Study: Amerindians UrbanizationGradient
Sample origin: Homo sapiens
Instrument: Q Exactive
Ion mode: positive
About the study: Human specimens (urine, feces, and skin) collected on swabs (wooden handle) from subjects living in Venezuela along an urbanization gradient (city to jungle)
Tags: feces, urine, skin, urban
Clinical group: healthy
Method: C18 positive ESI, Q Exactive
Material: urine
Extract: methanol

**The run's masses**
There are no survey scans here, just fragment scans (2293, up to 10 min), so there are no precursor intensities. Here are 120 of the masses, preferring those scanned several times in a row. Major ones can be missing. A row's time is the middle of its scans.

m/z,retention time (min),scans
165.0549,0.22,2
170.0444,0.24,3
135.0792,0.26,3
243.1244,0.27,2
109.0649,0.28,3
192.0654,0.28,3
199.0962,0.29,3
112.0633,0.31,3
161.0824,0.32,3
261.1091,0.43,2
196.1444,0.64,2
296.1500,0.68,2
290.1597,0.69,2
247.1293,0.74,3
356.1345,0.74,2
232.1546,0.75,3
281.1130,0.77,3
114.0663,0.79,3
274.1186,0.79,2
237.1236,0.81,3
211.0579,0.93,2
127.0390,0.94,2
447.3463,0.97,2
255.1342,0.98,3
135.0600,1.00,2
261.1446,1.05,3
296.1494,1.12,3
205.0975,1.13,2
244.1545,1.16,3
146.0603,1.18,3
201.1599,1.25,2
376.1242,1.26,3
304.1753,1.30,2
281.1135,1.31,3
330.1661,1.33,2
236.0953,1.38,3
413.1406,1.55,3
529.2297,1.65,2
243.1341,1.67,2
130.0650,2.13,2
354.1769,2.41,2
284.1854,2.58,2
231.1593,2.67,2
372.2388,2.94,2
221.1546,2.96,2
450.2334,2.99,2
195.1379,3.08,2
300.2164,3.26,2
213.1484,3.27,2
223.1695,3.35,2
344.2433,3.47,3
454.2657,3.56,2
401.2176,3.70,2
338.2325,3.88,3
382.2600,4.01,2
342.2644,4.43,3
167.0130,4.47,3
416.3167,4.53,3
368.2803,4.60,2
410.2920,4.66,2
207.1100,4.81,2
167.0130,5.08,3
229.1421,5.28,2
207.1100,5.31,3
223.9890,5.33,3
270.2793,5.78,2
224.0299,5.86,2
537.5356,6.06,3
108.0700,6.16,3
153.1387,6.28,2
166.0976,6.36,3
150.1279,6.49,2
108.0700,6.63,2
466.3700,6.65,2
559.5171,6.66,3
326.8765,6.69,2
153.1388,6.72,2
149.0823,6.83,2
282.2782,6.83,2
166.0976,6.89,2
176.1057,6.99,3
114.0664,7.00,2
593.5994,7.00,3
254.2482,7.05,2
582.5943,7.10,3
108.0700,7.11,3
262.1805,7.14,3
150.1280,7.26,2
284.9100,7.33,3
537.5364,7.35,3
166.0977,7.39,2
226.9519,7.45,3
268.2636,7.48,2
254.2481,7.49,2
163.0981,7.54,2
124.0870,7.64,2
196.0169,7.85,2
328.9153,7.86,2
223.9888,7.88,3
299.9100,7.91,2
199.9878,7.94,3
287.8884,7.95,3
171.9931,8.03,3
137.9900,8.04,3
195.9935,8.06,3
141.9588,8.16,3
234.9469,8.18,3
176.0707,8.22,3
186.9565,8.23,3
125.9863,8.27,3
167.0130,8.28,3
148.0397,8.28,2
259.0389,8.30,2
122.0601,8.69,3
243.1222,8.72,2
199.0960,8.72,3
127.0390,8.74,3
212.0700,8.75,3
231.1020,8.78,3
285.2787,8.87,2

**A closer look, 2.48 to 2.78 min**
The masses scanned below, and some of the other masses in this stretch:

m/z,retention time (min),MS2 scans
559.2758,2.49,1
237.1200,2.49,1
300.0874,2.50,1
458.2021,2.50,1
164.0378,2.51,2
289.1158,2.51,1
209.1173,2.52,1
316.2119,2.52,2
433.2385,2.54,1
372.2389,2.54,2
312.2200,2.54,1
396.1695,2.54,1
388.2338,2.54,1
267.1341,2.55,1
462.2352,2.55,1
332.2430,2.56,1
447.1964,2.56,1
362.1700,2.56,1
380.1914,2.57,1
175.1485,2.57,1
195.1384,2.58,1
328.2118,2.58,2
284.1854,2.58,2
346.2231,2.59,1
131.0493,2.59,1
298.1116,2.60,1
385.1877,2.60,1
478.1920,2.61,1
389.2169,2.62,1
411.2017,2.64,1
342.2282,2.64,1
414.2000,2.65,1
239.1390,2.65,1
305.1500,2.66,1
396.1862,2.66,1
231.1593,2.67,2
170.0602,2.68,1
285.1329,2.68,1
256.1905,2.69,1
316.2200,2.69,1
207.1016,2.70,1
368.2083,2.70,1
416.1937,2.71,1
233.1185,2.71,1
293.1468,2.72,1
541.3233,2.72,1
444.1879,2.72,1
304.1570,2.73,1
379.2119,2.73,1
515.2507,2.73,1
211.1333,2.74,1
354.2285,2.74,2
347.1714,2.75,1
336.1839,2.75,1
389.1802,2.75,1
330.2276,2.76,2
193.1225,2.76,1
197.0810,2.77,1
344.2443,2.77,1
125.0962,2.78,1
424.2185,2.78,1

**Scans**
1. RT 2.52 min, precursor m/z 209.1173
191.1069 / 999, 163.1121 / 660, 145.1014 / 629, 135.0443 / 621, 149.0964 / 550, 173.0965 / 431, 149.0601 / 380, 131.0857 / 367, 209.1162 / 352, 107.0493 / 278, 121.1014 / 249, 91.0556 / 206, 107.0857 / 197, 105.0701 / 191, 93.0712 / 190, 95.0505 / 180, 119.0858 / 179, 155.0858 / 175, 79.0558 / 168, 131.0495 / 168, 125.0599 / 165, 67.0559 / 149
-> Ion formula C12H17O3+; adduct and structure open. May be an in-source fragment.
Annotated peaks: 105.0701 C8H9+; 107.0493 C7H7O+; 107.0857 C8H11+; 119.0858 C9H11+; 121.1014 C9H13+; 125.0599 C7H9O2+; 131.0495 C9H7O+; 131.0857 C10H11+; 135.0443 C8H7O2+; 145.1014 C11H13+; 149.0601 C9H9O2+; 149.0964 C10H13O+; 155.0858 C12H11+; 163.1121 C11H15O+; 173.0965 C12H13O+; 191.1069 C12H15O2+; 209.1162 C12H17O3+ (precursor)

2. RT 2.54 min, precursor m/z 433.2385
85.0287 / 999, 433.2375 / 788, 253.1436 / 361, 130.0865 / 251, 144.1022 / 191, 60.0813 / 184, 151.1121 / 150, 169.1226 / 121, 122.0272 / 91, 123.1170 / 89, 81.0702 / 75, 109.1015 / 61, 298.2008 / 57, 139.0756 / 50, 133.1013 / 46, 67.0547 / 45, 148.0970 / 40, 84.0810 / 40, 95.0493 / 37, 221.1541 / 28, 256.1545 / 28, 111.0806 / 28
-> C20H37N2O6S+; most likely C20H36N2O6S as [M+H]+. No structure assigned.
Annotated peaks: 60.0813 C3H10N+; 67.0547 C5H7+; 81.0702 C6H9+; 85.0287 C4H5O2+; 109.1015 C8H13+; 122.0272 C3H8NO2S+; 123.1170 C9H15+; 130.0865 C6H12NO2+; 133.1013 C10H13+; 139.0756 C8H11O2+; 144.1022 C7H14NO2+; 148.0970 C6H14NO3+; 151.1121 C10H15O+; 169.1226 C10H17O2+; 253.1436 C14H21O4+; 298.2008 C16H28NO4+; 433.2375 C20H37N2O6S+ (precursor)
Chance of each structure for C20H36N2O6S [M+H]+: 0.14 CCCCCC=CC(CC(=O)OC(CC(=O)[O-])C[N+](C)(C)C)SCC(N)C(=O)O (in silico); 0.03 CCCCCC=CC(CC(=O)OC(CCC(=O)[O-])[N+](C)(C)C)SCC(N)C(=O)O (in silico); 0.83 something else

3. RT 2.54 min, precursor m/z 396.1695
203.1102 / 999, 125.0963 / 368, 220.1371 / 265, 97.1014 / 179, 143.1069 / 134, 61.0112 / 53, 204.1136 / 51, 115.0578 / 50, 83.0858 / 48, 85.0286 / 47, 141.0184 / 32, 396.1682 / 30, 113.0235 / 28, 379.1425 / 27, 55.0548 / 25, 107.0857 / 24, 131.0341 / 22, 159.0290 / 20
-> Best ion formula, uncertain: C16H30NO8S+.
Annotated peaks: 61.0112 C2H5S+; 83.0858 C6H11+; 85.0286 C4H5O2+; 97.1014 C7H13+; 115.0578 C6H11S+; 125.0963 C8H13O+; 143.1069 C8H15O2+; 203.1102 C10H19O2S+; 220.1371 C10H22NO2S+; 396.1682 C16H30NO8S+ (precursor)

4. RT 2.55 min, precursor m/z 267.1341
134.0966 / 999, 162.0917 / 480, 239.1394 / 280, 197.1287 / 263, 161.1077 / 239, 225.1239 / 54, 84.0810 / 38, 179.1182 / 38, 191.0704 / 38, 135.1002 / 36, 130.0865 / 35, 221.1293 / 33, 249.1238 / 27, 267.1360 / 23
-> C13H19N2O4+; most likely C13H18N2O4 as [M+H]+. No structure assigned.
Annotated peaks: 134.0966 C9H12N+; 161.1077 C10H13N2+; 162.0917 C10H12NO+; 197.1287 C10H17N2O2+; 225.1239 C11H17N2O3+; 239.1394 C12H19N2O3+; 267.1360 C13H19N2O4+ (precursor)
Chance of each structure for C13H18N2O4 [M+H]+: 0.19 CC(=O)NC(CCCCn1cccc1C=O)C(=O)O (in silico); 0.81 something else

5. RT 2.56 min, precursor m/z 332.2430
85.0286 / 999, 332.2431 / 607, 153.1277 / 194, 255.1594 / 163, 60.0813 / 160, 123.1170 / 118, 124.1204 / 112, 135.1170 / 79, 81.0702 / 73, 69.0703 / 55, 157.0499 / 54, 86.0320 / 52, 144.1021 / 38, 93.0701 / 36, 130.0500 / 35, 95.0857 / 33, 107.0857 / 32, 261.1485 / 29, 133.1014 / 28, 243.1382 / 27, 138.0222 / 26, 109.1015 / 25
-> Lipid: CAR 10:0;O (C17H33NO5, [M+H]+).
Annotated peaks: 60.0813 C3H10N+; 69.0703 C5H9+; 81.0702 C6H9+; 85.0286 C4H5O2+; 123.1170 C9H15+; 135.1170 C10H15+; 153.1277 C10H17O+; 157.0499 C7H9O4+; 255.1594 C14H23O4+; 332.2431 C17H34NO5+ (precursor)

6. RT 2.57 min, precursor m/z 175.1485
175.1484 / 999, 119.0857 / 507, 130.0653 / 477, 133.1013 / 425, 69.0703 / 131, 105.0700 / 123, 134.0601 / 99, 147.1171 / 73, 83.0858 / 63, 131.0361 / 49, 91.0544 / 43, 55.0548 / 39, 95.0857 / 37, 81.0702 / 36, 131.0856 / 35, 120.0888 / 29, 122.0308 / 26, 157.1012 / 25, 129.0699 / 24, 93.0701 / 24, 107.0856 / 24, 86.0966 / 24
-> Ion formula C13H19+; adduct and structure open.
Annotated peaks: 55.0548 C4H7+; 69.0703 C5H9+; 81.0702 C6H9+; 83.0858 C6H11+; 91.0544 C7H7+; 93.0701 C7H9+; 95.0857 C7H11+; 105.0700 C8H9+; 107.0856 C8H11+; 119.0857 C9H11+; 131.0856 C10H11+; 133.1013 C10H13+; 147.1171 C11H15+; 175.1484 C13H19+ (precursor)

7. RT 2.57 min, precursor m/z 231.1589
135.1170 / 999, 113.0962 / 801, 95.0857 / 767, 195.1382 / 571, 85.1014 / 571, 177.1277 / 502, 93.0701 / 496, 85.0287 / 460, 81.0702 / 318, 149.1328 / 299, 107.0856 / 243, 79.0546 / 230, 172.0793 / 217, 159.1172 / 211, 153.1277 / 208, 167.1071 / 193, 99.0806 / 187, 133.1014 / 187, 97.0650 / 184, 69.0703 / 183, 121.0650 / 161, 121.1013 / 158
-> C12H23O4+; most likely C12H22O4 as [M+H]+. No structure assigned.
Annotated peaks: 69.0703 C5H9+; 79.0546 C6H7+; 81.0702 C6H9+; 85.0287 C4H5O2+; 85.1014 C6H13+; 93.0701 C7H9+; 95.0857 C7H11+; 97.0650 C6H9O+; 99.0806 C6H11O+; 107.0856 C8H11+; 113.0962 C7H13O+; 121.0650 C8H9O+; 121.1013 C9H13+; 133.1014 C10H13+; 135.1170 C10H15+; 149.1328 C11H17+; 153.1277 C10H17O+; 159.1172 C12H15+; 167.1071 C10H15O2+; 177.1277 C12H17O+; 195.1382 C12H19O2+

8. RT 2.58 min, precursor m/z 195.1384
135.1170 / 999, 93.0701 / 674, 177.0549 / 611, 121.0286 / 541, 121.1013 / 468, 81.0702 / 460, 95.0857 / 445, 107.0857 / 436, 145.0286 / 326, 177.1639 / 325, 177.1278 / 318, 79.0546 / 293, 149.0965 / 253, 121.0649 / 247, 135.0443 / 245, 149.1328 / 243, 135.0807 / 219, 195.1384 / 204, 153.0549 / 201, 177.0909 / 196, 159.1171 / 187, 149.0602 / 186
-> Ion formula C12H19O2+; adduct and structure open. May be an in-source fragment.
Annotated peaks: 79.0546 C6H7+; 81.0702 C6H9+; 93.0701 C7H9+; 95.0857 C7H11+; 107.0857 C8H11+; 121.0649 C8H9O+; 121.1013 C9H13+; 135.0807 C9H11O+; 135.1170 C10H15+; 149.0965 C10H13O+; 149.1328 C11H17+; 159.1171 C12H15+; 177.1278 C12H17O+; 195.1384 C12H19O2+ (precursor)

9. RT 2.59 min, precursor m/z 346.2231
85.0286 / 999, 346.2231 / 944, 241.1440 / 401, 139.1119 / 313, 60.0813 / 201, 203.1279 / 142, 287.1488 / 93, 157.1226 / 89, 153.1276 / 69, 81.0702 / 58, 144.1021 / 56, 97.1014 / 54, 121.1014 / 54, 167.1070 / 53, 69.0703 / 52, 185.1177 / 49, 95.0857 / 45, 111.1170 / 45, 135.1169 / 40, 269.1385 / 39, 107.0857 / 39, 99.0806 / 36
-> [M+H]+ of CAR 10:1;O2, C17H31NO6 (rule-based lipid annotation).
Annotated peaks: 60.0813 C3H10N+; 69.0703 C5H9+; 81.0702 C6H9+; 85.0286 C4H5O2+; 95.0857 C7H11+; 97.1014 C7H13+; 111.1170 C8H15+; 121.1014 C9H13+; 139.1119 C9H15O+; 144.1021 C7H14NO2+; 153.1276 C10H17O+; 157.1226 C9H17O2+; 167.1070 C10H15O2+; 185.1177 C10H17O3+; 203.1279 C10H19O4+; 241.1440 C13H21O4+; 287.1488 C14H23O6+; 346.2231 C17H32NO6+ (precursor)

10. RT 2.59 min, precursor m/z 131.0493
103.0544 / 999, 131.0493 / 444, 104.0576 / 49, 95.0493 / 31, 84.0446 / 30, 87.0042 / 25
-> Ion formula C9H7O+; adduct and structure open.
Annotated peaks: 103.0544 C8H7+; 131.0493 C9H7O+ (precursor)

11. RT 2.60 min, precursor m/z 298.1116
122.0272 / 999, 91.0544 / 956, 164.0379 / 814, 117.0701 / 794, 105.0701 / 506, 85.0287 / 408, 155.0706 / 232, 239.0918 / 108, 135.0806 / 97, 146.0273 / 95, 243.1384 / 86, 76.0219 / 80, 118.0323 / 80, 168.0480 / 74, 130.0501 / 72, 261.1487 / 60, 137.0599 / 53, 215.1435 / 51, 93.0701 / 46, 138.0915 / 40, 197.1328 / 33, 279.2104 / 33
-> [M+H]+ of C14H19NO4S; a weak lead is CC(=O)NC(CSC(CCO)c1ccccc1)C(=O)O or something close to it. Likely class: Carboxylic acids and derivatives.
Annotated peaks: 76.0219 C2H6NS+; 85.0287 C4H5O2+; 91.0544 C7H7+; 93.0701 C7H9+; 105.0701 C8H9+; 117.0701 C9H9+; 118.0323 C4H8NOS+; 122.0272 C3H8NO2S+; 130.0501 C5H8NO3+; 135.0806 C9H11O+; 137.0599 C8H9O2+; 138.0915 C8H12NO+; 146.0273 C5H8NO2S+; 155.0706 C8H11O3+; 164.0379 C5H10NO3S+; 168.0480 C8H10NOS+
Chance of each structure for C14H19NO4S [M+H]+: 0.39 CC(=O)NC(CSC(CCO)c1ccccc1)C(=O)O; 0.61 something else

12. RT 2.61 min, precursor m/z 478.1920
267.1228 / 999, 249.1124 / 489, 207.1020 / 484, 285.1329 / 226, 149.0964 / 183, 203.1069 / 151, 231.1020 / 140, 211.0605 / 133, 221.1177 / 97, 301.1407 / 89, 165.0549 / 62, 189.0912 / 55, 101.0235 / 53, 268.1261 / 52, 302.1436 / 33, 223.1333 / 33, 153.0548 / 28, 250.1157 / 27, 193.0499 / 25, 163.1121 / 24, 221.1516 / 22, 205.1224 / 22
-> C20H32NO12+; most likely C20H28O12 as [M+NH4]+. No structure assigned.
Annotated peaks: 101.0235 C4H5O3+; 149.0964 C10H13O+; 165.0549 C9H9O3+; 189.0912 C12H13O2+; 203.1069 C13H15O2+; 207.1020 C12H15O3+; 211.0605 C10H11O5+; 221.1177 C13H17O3+; 231.1020 C14H15O3+; 249.1124 C14H17O4+; 267.1228 C14H19O5+; 285.1329 C14H21O6+

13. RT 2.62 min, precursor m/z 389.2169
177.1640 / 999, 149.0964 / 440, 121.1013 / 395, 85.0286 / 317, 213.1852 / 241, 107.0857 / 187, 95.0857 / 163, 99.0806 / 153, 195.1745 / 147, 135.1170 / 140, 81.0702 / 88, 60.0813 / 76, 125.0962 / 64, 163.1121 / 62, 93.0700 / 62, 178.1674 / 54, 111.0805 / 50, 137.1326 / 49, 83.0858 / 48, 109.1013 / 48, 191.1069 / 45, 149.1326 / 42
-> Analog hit: Linarionoside B | CC1=C(CCC(C)OC2OC(CO)C(O)C(O)C2O)C(C)(C)CC(O)C1 | [M+H]+ | delta +13.9793 | +O -H2. That gives C19H32O8 ([M+H]+). Most simply CH2 oxidized to a carbonyl, position undetermined. Treat the relationship as a lead only.
Annotated peaks: 81.0702 C6H9+; 83.0858 C6H11+; 85.0286 C4H5O2+; 93.0700 C7H9+; 95.0857 C7H11+; 99.0806 C6H11O+; 107.0857 C8H11+; 109.1013 C8H13+; 111.0805 C7H11O+; 121.1013 C9H13+; 125.0962 C8H13O+; 135.1170 C10H15+; 137.1326 C10H17+; 149.0964 C10H13O+; 149.1326 C11H17+; 163.1121 C11H15O+; 177.1640 C13H21+; 195.1745 C13H23O+; 213.1852 C13H25O2+

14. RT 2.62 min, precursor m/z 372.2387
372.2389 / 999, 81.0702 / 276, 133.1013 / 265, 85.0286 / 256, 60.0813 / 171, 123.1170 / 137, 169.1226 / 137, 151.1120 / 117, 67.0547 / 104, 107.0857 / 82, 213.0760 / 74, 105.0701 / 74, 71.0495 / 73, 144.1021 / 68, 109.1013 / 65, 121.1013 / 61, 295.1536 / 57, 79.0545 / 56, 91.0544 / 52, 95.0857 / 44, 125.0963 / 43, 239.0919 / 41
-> Level 3: CAR 12:2;O2 | C19H33NO6 | [M+H]+.
Annotated peaks: 60.0813 C3H10N+; 67.0547 C5H7+; 71.0495 C4H7O+; 79.0545 C6H7+; 81.0702 C6H9+; 85.0286 C4H5O2+; 91.0544 C7H7+; 95.0857 C7H11+; 105.0701 C8H9+; 107.0857 C8H11+; 109.1013 C8H13+; 121.1013 C9H13+; 123.1170 C9H15+; 125.0963 C8H13O+; 133.1013 C10H13+; 144.1021 C7H14NO2+; 151.1120 C10H15O+; 169.1226 C10H17O2+; 213.0760 C10H13O5+; 295.1536 C16H23O5+; 372.2389 C19H34NO6+ (precursor)

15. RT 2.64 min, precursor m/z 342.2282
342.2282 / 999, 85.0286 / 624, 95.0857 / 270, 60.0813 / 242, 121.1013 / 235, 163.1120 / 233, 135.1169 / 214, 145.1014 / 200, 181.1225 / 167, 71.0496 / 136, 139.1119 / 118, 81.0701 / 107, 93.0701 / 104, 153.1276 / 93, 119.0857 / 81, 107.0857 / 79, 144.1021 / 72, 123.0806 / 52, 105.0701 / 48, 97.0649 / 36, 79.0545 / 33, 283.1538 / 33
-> Lipid: CAR 11:2;O (C18H31NO5, [M+H]+).
Annotated peaks: 60.0813 C3H10N+; 71.0496 C4H7O+; 79.0545 C6H7+; 81.0701 C6H9+; 85.0286 C4H5O2+; 93.0701 C7H9+; 95.0857 C7H11+; 97.0649 C6H9O+; 105.0701 C8H9+; 107.0857 C8H11+; 119.0857 C9H11+; 121.1013 C9H13+; 123.0806 C8H11O+; 135.1169 C10H15+; 139.1119 C9H15O+; 144.1021 C7H14NO2+; 145.1014 C11H13+; 153.1276 C10H17O+; 163.1120 C11H15O+; 181.1225 C11H17O2+; 283.1538 C15H23O5+; 342.2282 C18H32NO5+ (precursor)

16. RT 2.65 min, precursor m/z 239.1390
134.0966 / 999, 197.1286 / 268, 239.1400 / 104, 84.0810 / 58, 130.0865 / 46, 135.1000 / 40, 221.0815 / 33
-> C12H19N2O3+; most likely C12H18N2O3 as [M+H]+. No structure assigned.
Annotated peaks: 84.0810 C5H10N+; 130.0865 C6H12NO2+; 134.0966 C9H12N+; 197.1286 C10H17N2O2+; 239.1400 C12H19N2O3+ (precursor)
Chance of each structure for C12H18N2O3 [M+H]+: 0.13 CC(=O)NC(CCCCn1cccc1)C(=O)O (in silico); 0.06 CC(=O)c1cccn1CCCCC(N)C(=O)O (in silico); 0.81 something else

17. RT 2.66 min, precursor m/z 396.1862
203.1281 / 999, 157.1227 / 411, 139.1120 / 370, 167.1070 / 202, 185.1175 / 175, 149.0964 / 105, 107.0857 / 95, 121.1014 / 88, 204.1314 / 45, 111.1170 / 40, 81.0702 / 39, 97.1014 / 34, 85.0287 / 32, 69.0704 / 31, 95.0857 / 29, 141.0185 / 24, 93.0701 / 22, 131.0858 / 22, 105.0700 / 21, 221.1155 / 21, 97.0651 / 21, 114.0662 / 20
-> C16H30NO10+; most likely C16H26O10 as [M+NH4]+. No structure assigned. Likely class: Fatty Acyls.
Annotated peaks: 107.0857 C8H11+; 121.1014 C9H13+; 139.1120 C9H15O+; 149.0964 C10H13O+; 157.1227 C9H17O2+; 167.1070 C10H15O2+; 185.1175 C10H17O3+; 203.1281 C10H19O4+

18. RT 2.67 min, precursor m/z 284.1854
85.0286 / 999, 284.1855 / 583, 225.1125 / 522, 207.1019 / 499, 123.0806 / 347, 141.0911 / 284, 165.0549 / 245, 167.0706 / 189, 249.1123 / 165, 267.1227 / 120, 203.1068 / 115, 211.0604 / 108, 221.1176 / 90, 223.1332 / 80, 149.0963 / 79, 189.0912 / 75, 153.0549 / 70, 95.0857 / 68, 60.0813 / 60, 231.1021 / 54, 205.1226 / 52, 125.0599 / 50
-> Fragments are those of a acylcarnitine. Mass fits CAR 8:2, C15H25NO4, as [M+H]+. Double-bond position and branching are not determined.
Annotated peaks: 60.0813 C3H10N+; 85.0286 C4H5O2+; 95.0857 C7H11+; 123.0806 C8H11O+; 125.0599 C7H9O2+; 141.0911 C8H13O2+; 149.0963 C10H13O+; 153.0549 C8H9O3+; 167.0706 C9H11O3+; 189.0912 C12H13O2+; 203.1068 C13H15O2+; 205.1226 C13H17O2+; 207.1019 C12H15O3+; 221.1176 C13H17O3+; 223.1332 C13H19O3+; 225.1125 C12H17O4+; 284.1855 C15H26NO4+ (precursor)

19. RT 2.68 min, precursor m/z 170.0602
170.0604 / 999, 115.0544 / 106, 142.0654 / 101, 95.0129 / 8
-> Ion formula C11H8NO+; adduct and structure open.
Annotated peaks: 115.0544 C9H7+; 142.0654 C10H8N+; 170.0604 C11H8NO+ (precursor)
Chance of each structure for C11H9NO2 [M+H-H2O]+: 0.28 3-amino-2-naphthoic acid, Nc1cc2ccccc2cc1C(=O)O; 0.72 something else

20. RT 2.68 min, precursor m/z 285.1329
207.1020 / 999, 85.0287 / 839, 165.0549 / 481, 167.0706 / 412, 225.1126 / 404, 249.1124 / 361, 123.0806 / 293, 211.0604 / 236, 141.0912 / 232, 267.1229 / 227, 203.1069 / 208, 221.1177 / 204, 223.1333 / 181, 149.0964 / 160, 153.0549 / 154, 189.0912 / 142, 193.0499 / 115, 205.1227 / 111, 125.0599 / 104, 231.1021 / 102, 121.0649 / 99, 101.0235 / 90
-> C14H21O6+; most likely C14H20O6 as [M+H]+. No structure assigned.
Annotated peaks: 85.0287 C4H5O2+; 101.0235 C4H5O3+; 121.0649 C8H9O+; 123.0806 C8H11O+; 125.0599 C7H9O2+; 141.0912 C8H13O2+; 149.0964 C10H13O+; 153.0549 C8H9O3+; 165.0549 C9H9O3+; 167.0706 C9H11O3+; 189.0912 C12H13O2+; 203.1069 C13H15O2+; 205.1227 C13H17O2+; 207.1020 C12H15O3+; 211.0604 C10H11O5+; 221.1177 C13H17O3+; 223.1333 C13H19O3+; 225.1126 C12H17O4+; 231.1021 C14H15O3+; 249.1124 C14H17O4+; 267.1229 C14H19O5+
Chance of each structure for C14H20O6 [M+H]+: 0.21 Cc1c(CCCC(C)O)oc(CCC(=O)O)c1C(=O)O; 0.79 something else

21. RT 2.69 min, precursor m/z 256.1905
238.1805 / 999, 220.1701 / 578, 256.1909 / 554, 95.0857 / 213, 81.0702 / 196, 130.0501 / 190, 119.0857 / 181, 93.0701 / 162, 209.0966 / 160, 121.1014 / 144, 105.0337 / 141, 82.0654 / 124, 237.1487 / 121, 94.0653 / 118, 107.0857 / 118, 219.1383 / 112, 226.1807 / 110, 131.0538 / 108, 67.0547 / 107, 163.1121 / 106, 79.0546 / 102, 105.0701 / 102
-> Ion formula C14H26NO3+; adduct and structure open.
Annotated peaks: 67.0547 C5H7+; 79.0546 C6H7+; 81.0702 C6H9+; 82.0654 C5H8N+; 93.0701 C7H9+; 94.0653 C6H8N+; 95.0857 C7H11+; 105.0337 C7H5O+; 105.0701 C8H9+; 107.0857 C8H11+; 119.0857 C9H11+; 121.1014 C9H13+; 130.0501 C5H8NO3+; 163.1121 C11H15O+; 220.1701 C14H22NO+; 226.1807 C13H24NO2+; 238.1805 C14H24NO2+; 256.1909 C14H26NO3+ (precursor)

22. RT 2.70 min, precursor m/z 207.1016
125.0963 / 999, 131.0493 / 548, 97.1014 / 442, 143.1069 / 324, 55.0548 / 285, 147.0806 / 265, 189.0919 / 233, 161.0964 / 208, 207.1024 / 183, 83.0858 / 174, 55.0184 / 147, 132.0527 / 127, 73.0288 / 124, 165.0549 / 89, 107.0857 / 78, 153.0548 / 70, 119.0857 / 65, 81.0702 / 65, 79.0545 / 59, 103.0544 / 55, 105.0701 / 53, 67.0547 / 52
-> Ion formula C12H15O3+; adduct and structure open.
Annotated peaks: 55.0184 C3H3O+; 55.0548 C4H7+; 67.0547 C5H7+; 73.0288 C3H5O2+; 79.0545 C6H7+; 81.0702 C6H9+; 83.0858 C6H11+; 103.0544 C8H7+; 105.0701 C8H9+; 107.0857 C8H11+; 119.0857 C9H11+; 125.0963 C8H13O+; 131.0493 C9H7O+; 147.0806 C10H11O+; 153.0548 C8H9O3+; 161.0964 C11H13O+; 165.0549 C9H9O3+; 189.0919 C12H13O2+; 207.1024 C12H15O3+ (precursor)

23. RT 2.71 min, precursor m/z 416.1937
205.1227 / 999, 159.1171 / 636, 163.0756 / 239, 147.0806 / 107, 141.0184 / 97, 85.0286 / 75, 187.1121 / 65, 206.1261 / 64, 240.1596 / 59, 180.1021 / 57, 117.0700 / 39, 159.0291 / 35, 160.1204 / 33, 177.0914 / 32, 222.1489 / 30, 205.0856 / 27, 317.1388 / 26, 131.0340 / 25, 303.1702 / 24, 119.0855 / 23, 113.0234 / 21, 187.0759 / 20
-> C19H30NO9+; most likely C19H26O9 as [M+NH4]+. No structure assigned.
Annotated peaks: 85.0286 C4H5O2+; 141.0184 C6H5O4+; 147.0806 C10H11O+; 159.1171 C12H15+; 163.0756 C10H11O2+; 180.1021 C10H14NO2+; 187.1121 C13H15O+; 205.1227 C13H17O2+; 240.1596 C13H22NO3+

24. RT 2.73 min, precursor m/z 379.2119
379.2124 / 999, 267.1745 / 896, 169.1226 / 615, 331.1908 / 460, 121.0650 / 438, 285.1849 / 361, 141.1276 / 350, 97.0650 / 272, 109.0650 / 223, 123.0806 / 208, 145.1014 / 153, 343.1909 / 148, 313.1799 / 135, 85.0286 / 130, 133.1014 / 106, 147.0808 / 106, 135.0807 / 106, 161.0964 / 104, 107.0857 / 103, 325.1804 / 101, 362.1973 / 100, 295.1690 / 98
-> C21H30O6, [M+H]+: 18-hydroxycortisol or an isomer (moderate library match). C1CC2=CC(=O)CCC2(C)C2C(O)CC3(CO)C(CCC3(O)C(=O)CO)C12. Class: Lipids and lipid-like molecules > Steroids and steroid derivatives.
Annotated peaks: 97.0650 C6H9O+; 107.0857 C8H11+; 109.0650 C7H9O+; 121.0650 C8H9O+; 123.0806 C8H11O+; 133.1014 C10H13+; 145.1014 C11H13+; 147.0808 C10H11O+; 161.0964 C11H13O+; 267.1745 C19H23O+; 285.1849 C19H25O2+; 295.1690 C20H23O2+; 313.1799 C20H25O3+; 325.1804 C21H25O3+; 343.1909 C21H27O4+; 379.2124 C21H31O6+ (precursor)

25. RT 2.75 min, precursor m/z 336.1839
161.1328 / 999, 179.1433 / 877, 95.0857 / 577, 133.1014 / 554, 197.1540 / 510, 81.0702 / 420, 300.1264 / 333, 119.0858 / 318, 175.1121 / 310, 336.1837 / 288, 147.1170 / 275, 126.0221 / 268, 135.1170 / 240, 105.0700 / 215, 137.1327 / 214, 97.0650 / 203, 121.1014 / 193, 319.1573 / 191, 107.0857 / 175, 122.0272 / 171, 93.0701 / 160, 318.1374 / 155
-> C15H30NO5S+; most likely C15H29NO5S as [M+H]+. No structure assigned.
Annotated peaks: 81.0702 C6H9+; 93.0701 C7H9+; 95.0857 C7H11+; 97.0650 C6H9O+; 105.0700 C8H9+; 107.0857 C8H11+; 119.0858 C9H11+; 121.1014 C9H13+; 122.0272 C3H8NO2S+; 126.0221 C2H8NO3S+; 133.1014 C10H13+; 135.1170 C10H15+; 137.1327 C10H17+; 147.1170 C11H15+; 161.1328 C12H17+; 175.1121 C12H15O+; 179.1433 C12H19O+; 197.1540 C12H21O2+; 319.1573 C15H27O5S+; 336.1837 C15H30NO5S+ (precursor)

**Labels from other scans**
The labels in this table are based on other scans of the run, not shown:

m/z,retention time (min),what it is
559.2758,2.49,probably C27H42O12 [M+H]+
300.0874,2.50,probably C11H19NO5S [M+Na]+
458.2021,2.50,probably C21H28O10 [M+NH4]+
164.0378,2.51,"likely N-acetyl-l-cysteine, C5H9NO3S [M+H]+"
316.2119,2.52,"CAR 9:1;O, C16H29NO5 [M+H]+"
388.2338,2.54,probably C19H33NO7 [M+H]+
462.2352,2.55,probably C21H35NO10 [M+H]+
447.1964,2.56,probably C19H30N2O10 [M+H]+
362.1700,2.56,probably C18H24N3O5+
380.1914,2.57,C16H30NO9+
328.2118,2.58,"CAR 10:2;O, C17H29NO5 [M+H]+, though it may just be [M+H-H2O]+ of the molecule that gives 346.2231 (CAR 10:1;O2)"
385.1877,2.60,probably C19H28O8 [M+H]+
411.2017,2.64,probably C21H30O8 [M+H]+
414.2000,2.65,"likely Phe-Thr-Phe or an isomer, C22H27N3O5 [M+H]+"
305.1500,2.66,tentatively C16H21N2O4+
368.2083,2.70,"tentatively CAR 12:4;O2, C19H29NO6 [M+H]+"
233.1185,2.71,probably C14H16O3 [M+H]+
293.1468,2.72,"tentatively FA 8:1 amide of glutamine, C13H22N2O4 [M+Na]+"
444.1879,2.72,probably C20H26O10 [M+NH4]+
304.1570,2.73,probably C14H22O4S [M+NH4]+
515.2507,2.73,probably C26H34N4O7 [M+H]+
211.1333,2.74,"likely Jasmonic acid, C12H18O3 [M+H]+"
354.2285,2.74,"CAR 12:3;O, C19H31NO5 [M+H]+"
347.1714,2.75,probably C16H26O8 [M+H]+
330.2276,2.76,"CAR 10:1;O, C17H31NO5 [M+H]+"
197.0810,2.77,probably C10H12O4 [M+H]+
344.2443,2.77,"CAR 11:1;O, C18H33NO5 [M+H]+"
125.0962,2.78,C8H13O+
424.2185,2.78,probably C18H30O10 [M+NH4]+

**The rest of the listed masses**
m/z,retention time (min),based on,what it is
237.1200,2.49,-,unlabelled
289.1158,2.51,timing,probably [M+Na]+ of the molecule that gives 267.1341 (C13H18N2O4)
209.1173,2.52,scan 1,C12H17O3+
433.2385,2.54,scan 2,probably C20H36N2O6S [M+H]+
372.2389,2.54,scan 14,"CAR 12:2;O2, C19H33NO6 [M+H]+"
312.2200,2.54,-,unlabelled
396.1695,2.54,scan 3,tentatively C16H30NO8S+
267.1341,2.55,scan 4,probably C13H18N2O4 [M+H]+
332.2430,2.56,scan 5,"CAR 10:0;O, C17H33NO5 [M+H]+"
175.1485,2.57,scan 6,C13H19+
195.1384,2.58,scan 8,C12H19O2+
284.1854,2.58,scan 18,"CAR 8:2, C15H25NO4 [M+H]+"
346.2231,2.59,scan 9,"CAR 10:1;O2, C17H31NO6 [M+H]+"
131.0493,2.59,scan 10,C9H7O+
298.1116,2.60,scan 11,"tentatively CC(=O)NC(CSC(CCO)c1ccccc1)C(=O)O or an isomer, C14H19NO4S [M+H]+"
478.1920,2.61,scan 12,probably C20H28O12 [M+NH4]+
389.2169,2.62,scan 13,probably C19H32O8 [M+H]+
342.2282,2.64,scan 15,"CAR 11:2;O, C18H31NO5 [M+H]+"
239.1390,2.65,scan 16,probably C12H18N2O3 [M+H]+
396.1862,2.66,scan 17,probably C16H26O10 [M+NH4]+
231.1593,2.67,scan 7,probably C12H22O4 [M+H]+
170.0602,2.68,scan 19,C11H8NO+
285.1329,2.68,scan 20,probably C14H20O6 [M+H]+
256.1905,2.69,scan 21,C14H26NO3+
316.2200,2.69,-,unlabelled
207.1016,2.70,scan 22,C12H15O3+
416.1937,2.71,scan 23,probably C19H26O9 [M+NH4]+
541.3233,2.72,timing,probably [2M+H]+ of the molecule that gives 293.1468 (tentatively FA 8:1 amide of glutamine)
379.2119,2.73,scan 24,"tentatively 18-hydroxycortisol or an isomer, C21H30O6 [M+H]+"
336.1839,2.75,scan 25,probably C15H29NO5S [M+H]+
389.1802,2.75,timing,probably [M+H-H2O]+ of the molecule that gives 424.2185 (C18H30O10)
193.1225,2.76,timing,probably [M+H-H2O]+ of the molecule that gives 211.1333 (likely Jasmonic acid)

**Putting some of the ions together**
- At 2.55 min, 2 masses probably come from one molecule, C13H18N2O4: 267.1341 [M+H]+ and 289.1158 [M+Na]+.
- At 2.72 min, 2 masses probably come from one molecule, tentatively FA 8:1 amide of glutamine (C13H22N2O4): 293.1468 [M+Na]+ and 541.3233 [2M+H]+.
- At 2.74 min, 2 masses probably come from one molecule, likely Jasmonic acid (C12H18O3): 211.1333 [M+H]+ and 193.1225 [M+H-H2O]+.
- At 2.78 min, 2 masses probably come from one molecule, C18H30O10: 424.2185 [M+NH4]+ and 389.1802 [M+H-H2O]+.